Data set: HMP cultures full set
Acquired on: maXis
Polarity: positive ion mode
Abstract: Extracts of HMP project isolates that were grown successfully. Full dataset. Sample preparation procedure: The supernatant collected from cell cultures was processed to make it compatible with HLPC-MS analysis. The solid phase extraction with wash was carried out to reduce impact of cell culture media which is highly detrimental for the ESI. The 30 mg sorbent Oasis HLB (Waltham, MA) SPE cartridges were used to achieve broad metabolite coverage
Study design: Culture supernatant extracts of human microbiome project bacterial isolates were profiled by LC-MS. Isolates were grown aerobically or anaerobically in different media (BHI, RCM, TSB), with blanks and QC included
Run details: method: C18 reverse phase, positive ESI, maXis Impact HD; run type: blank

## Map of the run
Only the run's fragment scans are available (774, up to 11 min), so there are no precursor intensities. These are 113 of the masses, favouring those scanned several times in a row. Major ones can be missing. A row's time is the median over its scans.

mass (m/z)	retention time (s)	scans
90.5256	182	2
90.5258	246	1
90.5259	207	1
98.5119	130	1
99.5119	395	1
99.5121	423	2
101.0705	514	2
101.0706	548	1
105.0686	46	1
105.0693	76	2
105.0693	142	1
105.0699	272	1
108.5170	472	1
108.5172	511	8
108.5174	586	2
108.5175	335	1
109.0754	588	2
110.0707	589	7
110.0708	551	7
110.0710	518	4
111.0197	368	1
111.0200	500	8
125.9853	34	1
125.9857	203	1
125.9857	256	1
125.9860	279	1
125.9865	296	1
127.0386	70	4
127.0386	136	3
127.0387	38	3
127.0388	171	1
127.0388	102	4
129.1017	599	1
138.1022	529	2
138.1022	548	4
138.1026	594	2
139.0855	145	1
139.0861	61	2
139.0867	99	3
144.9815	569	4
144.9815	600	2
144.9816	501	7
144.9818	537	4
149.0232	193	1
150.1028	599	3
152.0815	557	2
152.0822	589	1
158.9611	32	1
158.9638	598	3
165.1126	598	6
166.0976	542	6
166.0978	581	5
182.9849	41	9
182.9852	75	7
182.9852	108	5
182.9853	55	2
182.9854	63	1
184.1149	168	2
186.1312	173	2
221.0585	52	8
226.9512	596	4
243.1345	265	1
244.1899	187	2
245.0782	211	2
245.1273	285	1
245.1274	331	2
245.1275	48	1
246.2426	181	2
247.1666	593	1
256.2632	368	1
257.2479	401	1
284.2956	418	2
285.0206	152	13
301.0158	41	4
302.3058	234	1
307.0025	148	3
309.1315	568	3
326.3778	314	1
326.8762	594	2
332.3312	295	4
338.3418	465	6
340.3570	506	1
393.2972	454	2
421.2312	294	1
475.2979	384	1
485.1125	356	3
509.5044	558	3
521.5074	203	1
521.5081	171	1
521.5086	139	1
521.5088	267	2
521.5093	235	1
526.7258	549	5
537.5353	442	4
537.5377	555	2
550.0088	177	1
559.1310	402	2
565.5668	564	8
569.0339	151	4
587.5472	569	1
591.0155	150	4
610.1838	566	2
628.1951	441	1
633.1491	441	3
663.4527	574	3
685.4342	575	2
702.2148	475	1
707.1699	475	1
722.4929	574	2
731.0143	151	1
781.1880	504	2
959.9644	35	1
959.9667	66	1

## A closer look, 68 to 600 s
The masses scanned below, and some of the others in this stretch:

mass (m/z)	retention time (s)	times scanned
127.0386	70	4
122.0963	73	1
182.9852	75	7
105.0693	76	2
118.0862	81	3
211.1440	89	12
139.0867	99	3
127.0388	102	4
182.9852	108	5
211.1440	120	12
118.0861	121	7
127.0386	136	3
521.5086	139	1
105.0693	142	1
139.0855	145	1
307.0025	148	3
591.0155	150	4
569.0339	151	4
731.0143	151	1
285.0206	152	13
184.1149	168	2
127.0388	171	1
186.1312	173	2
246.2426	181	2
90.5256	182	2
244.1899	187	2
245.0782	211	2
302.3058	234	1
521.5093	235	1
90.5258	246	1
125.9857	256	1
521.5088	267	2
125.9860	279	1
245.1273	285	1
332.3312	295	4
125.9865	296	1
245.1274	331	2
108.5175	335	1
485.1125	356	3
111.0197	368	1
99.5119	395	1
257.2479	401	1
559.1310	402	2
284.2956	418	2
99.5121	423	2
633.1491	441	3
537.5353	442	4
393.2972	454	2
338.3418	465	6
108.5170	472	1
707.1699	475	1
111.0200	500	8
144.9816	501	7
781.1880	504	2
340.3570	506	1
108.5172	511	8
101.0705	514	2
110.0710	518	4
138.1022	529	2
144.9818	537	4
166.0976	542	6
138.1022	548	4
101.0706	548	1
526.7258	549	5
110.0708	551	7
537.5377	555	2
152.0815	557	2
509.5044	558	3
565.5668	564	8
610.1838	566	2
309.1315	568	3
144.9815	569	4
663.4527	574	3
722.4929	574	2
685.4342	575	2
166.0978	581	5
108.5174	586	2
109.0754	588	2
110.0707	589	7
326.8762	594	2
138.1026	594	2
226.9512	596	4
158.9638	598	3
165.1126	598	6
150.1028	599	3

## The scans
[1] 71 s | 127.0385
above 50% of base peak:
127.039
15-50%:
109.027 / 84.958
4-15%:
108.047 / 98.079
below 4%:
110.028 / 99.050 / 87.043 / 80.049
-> Tentative composition C6H7O3+. A better scan would help confirm this.

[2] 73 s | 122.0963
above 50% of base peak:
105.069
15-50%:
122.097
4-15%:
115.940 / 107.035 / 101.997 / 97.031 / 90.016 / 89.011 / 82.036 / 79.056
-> The ion is C8H12N+. Likely class: Benzene and substituted derivatives. A better scan would help confirm this.
Peak assignments: 105.069: C8H9+ (NH3 lost) | 122.097: C8H12N+ precursor

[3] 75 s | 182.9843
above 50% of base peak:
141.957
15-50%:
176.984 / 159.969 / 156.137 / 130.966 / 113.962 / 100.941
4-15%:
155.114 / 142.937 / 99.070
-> Likely inorganic or metal-containing ion. A better scan would help confirm this.

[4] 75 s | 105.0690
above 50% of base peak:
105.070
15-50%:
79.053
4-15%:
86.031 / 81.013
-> The ion is C8H9+. A better scan would help confirm this.
Peak assignments: 79.053: C6H7+ (C2H2 lost) | 105.070: C8H9+ precursor

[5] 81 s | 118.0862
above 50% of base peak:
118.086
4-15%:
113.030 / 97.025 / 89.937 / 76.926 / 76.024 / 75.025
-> Tentative composition C5H12NO2+.

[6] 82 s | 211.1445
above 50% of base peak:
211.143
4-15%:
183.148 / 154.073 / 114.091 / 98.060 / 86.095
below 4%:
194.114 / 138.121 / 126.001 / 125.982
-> The ion is C11H19N2O2+.

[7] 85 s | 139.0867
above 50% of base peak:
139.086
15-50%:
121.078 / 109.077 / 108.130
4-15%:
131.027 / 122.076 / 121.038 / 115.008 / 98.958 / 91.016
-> Tentative composition C7H11N2O+.

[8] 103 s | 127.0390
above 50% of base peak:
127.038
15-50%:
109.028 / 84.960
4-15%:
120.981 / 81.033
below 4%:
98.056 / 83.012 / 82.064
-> The ion is C6H7O3+.
Peak assignments: 81.033: C5H5O+ (CH2O2 lost) | 83.012: C4H3O2+ (C2H4O lost) | 109.028: C6H5O2+ (H2O lost) | 127.038: C6H7O3+ precursor

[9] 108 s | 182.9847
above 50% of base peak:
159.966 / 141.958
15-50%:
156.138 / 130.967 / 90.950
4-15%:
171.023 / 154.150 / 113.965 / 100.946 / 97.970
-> Likely inorganic or metal-containing ion. A better scan would help confirm this.

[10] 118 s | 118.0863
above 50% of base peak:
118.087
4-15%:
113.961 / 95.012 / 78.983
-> Tentative composition C5H12NO2+.

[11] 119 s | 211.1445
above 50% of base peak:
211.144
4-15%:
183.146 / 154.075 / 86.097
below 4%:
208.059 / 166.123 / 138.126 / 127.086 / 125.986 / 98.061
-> Tentatively Cyclo(proline-leucine), CC(C)CC1NC(=O)C2CCCN2C1=O or a related isomer (C11H18N2O2, [M+H]+).

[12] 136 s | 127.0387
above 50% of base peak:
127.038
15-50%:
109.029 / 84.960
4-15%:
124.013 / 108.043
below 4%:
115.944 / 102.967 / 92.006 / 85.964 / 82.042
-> The ion is C6H7O3+.

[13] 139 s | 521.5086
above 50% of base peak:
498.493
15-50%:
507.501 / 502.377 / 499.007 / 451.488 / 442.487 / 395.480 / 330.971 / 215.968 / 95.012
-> Small ions: 95.012 C5H3O2+.

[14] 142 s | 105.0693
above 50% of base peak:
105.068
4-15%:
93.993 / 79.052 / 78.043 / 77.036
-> Tentative composition C8H9+.

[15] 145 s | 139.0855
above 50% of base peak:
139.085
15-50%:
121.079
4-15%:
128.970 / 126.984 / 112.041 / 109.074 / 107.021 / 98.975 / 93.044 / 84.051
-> Tentative composition C7H11N2O+. A better scan would help confirm this.

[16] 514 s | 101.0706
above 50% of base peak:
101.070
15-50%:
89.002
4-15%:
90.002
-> Tentative composition C4H9N2O+. A better scan would help confirm this.

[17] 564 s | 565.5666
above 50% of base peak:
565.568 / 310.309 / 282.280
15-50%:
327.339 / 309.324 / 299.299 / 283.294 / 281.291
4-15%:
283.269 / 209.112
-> Tentatively N-[2-(hexadecanoylamino)ethyl]octadecanamide, CCCCCCCCCCCCCCCCCC(=O)NCCNC(=O)CCCCCCCCCCCCCCC or a related isomer (C36H72N2O2, [M+H]+). A better scan would help confirm this.
Peak assignments: 282.280: C18H36NO+ | 309.324: C20H41N2+ | 310.309: C20H40NO+ | 565.568: C36H73N2O2+ precursor

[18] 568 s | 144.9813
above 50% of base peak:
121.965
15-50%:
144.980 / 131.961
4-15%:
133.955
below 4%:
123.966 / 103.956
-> Likely inorganic or metal-containing ion.

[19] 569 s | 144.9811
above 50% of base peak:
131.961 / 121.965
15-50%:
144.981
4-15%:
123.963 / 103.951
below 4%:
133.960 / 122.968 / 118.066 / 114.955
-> Likely inorganic or metal-containing ion.

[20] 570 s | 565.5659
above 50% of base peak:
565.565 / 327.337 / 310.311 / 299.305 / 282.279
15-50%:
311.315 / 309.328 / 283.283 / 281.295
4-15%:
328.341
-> Likely N-[2-(hexadecanoylamino)ethyl]octadecanamide, CCCCCCCCCCCCCCCCCC(=O)NCCNC(=O)CCCCCCCCCCCCCCC or a close isomer (C36H72N2O2, [M+H]+).
Peak assignments: 281.295: C18H37N2+ | 282.279: C18H36NO+ | 299.305: C18H39N2O+ | 309.328: C20H41N2+ | 310.311: C20H40NO+ | 327.337: C20H43N2O+ | 565.565: C36H73N2O2+ precursor

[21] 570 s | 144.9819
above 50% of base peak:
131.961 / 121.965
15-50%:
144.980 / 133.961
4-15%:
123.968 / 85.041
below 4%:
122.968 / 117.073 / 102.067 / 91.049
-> Likely inorganic or metal-containing ion.

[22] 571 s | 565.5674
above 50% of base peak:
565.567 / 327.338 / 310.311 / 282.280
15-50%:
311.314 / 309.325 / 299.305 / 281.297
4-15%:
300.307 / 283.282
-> Likely N-[2-(hexadecanoylamino)ethyl]octadecanamide, CCCCCCCCCCCCCCCCCC(=O)NCCNC(=O)CCCCCCCCCCCCCCC or a close isomer (C36H72N2O2, [M+H]+).
Peak assignments: 282.280: C18H36NO+ | 299.305: C18H39N2O+ | 309.325: C20H41N2+ | 310.311: C20H40NO+ | 327.338: C20H43N2O+ | 565.567: C36H73N2O2+ precursor

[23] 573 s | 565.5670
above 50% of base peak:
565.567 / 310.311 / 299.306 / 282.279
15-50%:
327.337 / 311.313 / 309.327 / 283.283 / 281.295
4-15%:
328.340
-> Likely N-[2-(hexadecanoylamino)ethyl]octadecanamide, CCCCCCCCCCCCCCCCCC(=O)NCCNC(=O)CCCCCCCCCCCCCCC or a close isomer (C36H72N2O2, [M+H]+). Likely class: Fatty Acyls.
Peak assignments: 281.295: C18H37N2+ | 282.279: C18H36NO+ | 299.306: C18H39N2O+ | 309.327: C20H41N2+ | 310.311: C20H40NO+ | 327.337: C20H43N2O+ | 565.567: C36H73N2O2+ precursor

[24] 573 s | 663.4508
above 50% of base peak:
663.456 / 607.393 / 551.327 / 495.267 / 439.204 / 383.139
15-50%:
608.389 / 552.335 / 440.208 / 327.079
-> Tentative: Tris(2,4-di-tert-butylphenyl)phosphate (C42H63O4P, [M+H]+), c1(OP(=O)(Oc2ccc(C(C)(C)C)cc2C(C)(C)C)Oc2ccc(C(C)(C)C)cc2C(C)(C)C)ccc(C(C)(C)C)cc1C(C)(C)C, or a close isomer.
Peak assignments: 383.139: C22H24O4P+ | 439.204: C26H32O4P+ | 495.267: C30H40O4P+ (C12H24 lost) | 551.327: C34H48O4P+ (C8H16 lost) | 552.335: C34H49O4P+• | 607.393: C38H56O4P+ (C4H8 lost) | 663.456: C42H64O4P+ precursor

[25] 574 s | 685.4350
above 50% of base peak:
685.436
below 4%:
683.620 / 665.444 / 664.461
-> Elutes with scan 24, and together they fit one molecule, C42H63O4P, as [M+H]+ there and [M+Na]+ here. That would make the ion C42H63NaO4P+.

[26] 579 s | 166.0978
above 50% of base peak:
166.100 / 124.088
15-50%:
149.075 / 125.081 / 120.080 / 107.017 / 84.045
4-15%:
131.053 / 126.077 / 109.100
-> Small ions: 120.080 C8H10N+, 84.045 C4H6NO+.

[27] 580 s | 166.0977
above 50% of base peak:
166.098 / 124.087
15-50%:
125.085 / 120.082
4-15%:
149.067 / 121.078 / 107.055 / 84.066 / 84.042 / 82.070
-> Tentative composition C8H12N3O+.

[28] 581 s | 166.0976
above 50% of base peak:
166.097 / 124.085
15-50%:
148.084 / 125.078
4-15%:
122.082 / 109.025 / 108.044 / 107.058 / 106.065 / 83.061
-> Tentative composition C8H12N3O+.
Peak assignments: 83.061: C4H7N2+ (C4H5NO lost) | 106.065: C7H8N+ (CH4N2O lost) | 108.044: C6H6NO+ (C2H6N2 lost) | 124.085: C6H10N3+ (C2H2O lost) | 166.097: C8H12N3O+ precursor

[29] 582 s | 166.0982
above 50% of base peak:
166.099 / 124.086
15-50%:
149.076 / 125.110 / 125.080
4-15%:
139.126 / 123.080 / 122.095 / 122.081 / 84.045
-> Neutral losses: C2H2O to 124.086. Small ions: 84.045 C4H6NO+.

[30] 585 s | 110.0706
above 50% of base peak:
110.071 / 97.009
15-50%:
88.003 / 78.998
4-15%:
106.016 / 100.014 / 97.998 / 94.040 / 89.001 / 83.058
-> The ion is C5H8N3+. A better scan would help confirm this.

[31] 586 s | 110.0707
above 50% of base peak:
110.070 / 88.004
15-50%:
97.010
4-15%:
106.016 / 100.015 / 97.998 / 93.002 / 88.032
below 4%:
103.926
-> Ion C5H8N3+, likely [M+H]+ of C5H7N3; structure open.

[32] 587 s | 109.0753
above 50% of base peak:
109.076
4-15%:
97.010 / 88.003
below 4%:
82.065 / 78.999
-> Tentative composition C6H9N2+. A better scan would help confirm this.

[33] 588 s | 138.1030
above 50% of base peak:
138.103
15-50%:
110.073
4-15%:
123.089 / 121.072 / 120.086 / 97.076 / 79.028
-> Tentative composition C7H12N3+. A better scan would help confirm this.

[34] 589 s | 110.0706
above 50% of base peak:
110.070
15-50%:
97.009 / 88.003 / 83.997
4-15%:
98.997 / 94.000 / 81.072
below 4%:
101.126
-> Tentative composition C5H8N3+. A better scan would help confirm this.

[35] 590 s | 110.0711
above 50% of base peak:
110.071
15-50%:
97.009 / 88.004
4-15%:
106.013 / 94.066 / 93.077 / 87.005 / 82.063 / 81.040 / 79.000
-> The ion is C5H8N3+. A better scan would help confirm this.

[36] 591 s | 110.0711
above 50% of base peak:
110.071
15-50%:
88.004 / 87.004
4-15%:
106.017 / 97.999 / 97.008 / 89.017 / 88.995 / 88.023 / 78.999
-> Tentative composition C5H8N3+.

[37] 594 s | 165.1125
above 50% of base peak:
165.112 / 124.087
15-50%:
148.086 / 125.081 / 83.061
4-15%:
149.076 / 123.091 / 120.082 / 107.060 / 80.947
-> Tentative composition C8H13N4+. A better scan would help confirm this.
Peak assignments: 83.061: C4H7N2+ (C4H6N2 lost) | 107.060: C6H7N2+ (C2H6N2 lost) | 123.091: C7H11N2+ (CH2N2 lost) | 124.087: C6H10N3+ (C2H3N lost) | 148.086: C8H10N3+ (NH3 lost) | 165.112: C8H13N4+ precursor

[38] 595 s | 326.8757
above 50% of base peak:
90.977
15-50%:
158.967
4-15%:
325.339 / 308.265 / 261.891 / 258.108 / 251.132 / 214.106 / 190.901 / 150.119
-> Probably not a sample metabolite as such: salt cluster ion, C2H4O4Cl2F3Na3K+. A better scan would help confirm this.

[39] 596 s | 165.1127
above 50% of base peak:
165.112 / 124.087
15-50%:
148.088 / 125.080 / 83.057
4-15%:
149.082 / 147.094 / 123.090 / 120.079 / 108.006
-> The ion is C8H13N4+. A better scan would help confirm this.

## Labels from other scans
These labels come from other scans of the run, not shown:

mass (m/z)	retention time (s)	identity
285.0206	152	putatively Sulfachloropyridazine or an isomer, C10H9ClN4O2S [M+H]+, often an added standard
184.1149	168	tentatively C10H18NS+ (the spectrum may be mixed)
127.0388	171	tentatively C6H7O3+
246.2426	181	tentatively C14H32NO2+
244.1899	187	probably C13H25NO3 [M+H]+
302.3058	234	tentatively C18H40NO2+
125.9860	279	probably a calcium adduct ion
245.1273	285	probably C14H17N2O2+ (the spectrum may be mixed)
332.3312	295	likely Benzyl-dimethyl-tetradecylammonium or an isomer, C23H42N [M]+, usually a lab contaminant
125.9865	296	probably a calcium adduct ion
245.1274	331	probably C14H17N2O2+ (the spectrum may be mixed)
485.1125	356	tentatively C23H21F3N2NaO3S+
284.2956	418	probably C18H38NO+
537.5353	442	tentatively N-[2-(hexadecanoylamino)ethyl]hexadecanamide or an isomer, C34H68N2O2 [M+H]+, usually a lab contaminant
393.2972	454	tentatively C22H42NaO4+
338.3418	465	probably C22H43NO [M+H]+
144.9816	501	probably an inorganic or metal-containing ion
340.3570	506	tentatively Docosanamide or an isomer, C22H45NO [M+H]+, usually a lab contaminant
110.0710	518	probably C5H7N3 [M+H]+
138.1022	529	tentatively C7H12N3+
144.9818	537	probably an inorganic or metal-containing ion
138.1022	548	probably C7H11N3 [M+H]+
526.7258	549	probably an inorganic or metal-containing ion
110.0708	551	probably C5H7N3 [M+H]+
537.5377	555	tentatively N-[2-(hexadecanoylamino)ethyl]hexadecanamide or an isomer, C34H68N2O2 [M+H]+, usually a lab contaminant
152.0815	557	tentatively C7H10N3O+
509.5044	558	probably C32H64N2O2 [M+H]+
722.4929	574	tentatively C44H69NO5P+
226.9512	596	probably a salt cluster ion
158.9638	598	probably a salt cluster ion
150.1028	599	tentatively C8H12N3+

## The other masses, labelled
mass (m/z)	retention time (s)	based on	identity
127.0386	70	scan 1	tentatively C6H7O3+
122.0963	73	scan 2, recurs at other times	probably C8H12N+ (perhaps background, or a peak's tail)
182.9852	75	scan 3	probably an inorganic or metal-containing ion
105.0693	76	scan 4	probably C8H9+
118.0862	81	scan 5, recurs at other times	tentatively C5H12NO2+ (perhaps background, or a peak's tail)
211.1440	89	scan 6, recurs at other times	probably C11H19N2O2+ (perhaps background, or a peak's tail)
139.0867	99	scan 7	tentatively C7H11N2O+
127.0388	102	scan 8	C6H7O3+
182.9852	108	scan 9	probably an inorganic or metal-containing ion
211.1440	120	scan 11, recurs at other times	tentatively Cyclo(proline-leucine) or an isomer, C11H18N2O2 [M+H]+ (perhaps background, or a peak's tail)
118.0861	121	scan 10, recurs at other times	tentatively C5H12NO2+ (perhaps background, or a peak's tail)
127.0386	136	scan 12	probably C6H7O3+
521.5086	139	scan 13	unlabelled
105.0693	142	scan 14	tentatively C8H9+
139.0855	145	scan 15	tentatively C7H11N2O+
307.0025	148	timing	probably [M+Na]+ of the molecule that gives 285.0206 (putatively Sulfachloropyridazine or an isomer), often an added standard
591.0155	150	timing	probably [2M+Na]+ of the molecule that gives 285.0206 (putatively Sulfachloropyridazine or an isomer), often an added standard
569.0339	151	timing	probably [2M+H]+ of the molecule that gives 285.0206 (putatively Sulfachloropyridazine or an isomer), often an added standard
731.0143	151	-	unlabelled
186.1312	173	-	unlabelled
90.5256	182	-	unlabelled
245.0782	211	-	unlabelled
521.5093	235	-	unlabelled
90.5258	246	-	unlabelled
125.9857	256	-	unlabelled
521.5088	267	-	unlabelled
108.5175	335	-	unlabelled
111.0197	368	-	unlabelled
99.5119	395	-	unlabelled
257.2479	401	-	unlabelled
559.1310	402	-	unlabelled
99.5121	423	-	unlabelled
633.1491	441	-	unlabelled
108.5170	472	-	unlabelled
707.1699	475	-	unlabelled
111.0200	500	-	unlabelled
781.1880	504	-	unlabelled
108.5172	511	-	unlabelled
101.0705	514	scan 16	tentatively C4H9N2O+
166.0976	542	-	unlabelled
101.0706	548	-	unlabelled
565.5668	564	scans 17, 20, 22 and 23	likely N-[2-(hexadecanoylamino)ethyl]octadecanamide or an isomer, C36H72N2O2 [M+H]+, usually a lab contaminant
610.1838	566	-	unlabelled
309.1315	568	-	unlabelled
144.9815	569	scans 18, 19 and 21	probably an inorganic or metal-containing ion
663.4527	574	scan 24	tentatively Tris(2,4-di-tert-butylphenyl)phosphate or an isomer, C42H63O4P [M+H]+, usually a lab contaminant
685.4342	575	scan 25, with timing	probably [M+Na]+ of the molecule that gives 663.4527 (tentatively Tris(2,4-di-tert-butylphenyl)phosphate or an isomer), usually a lab contaminant
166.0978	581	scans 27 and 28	tentatively C8H12N3O+
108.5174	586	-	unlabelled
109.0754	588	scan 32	tentatively C6H9N2+
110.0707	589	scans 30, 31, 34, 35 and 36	probably C5H7N3 [M+H]+
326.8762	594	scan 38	probably a salt cluster ion
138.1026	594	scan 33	tentatively C7H12N3+
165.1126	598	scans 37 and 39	tentatively C8H13N4+

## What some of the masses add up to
- At 152 s, 4 masses probably come from one molecule, putatively Sulfachloropyridazine or an isomer (C10H9ClN4O2S), often an added standard: 285.0206 [M+H]+, 307.0025 [M+Na]+, 569.0339 [2M+H]+ and 591.0155 [2M+Na]+.
- At 574 s, 2 masses probably come from one molecule, tentatively Tris(2,4-di-tert-butylphenyl)phosphate or an isomer (C42H63O4P), usually a lab contaminant: 663.4527 [M+H]+ and 685.4342 [M+Na]+.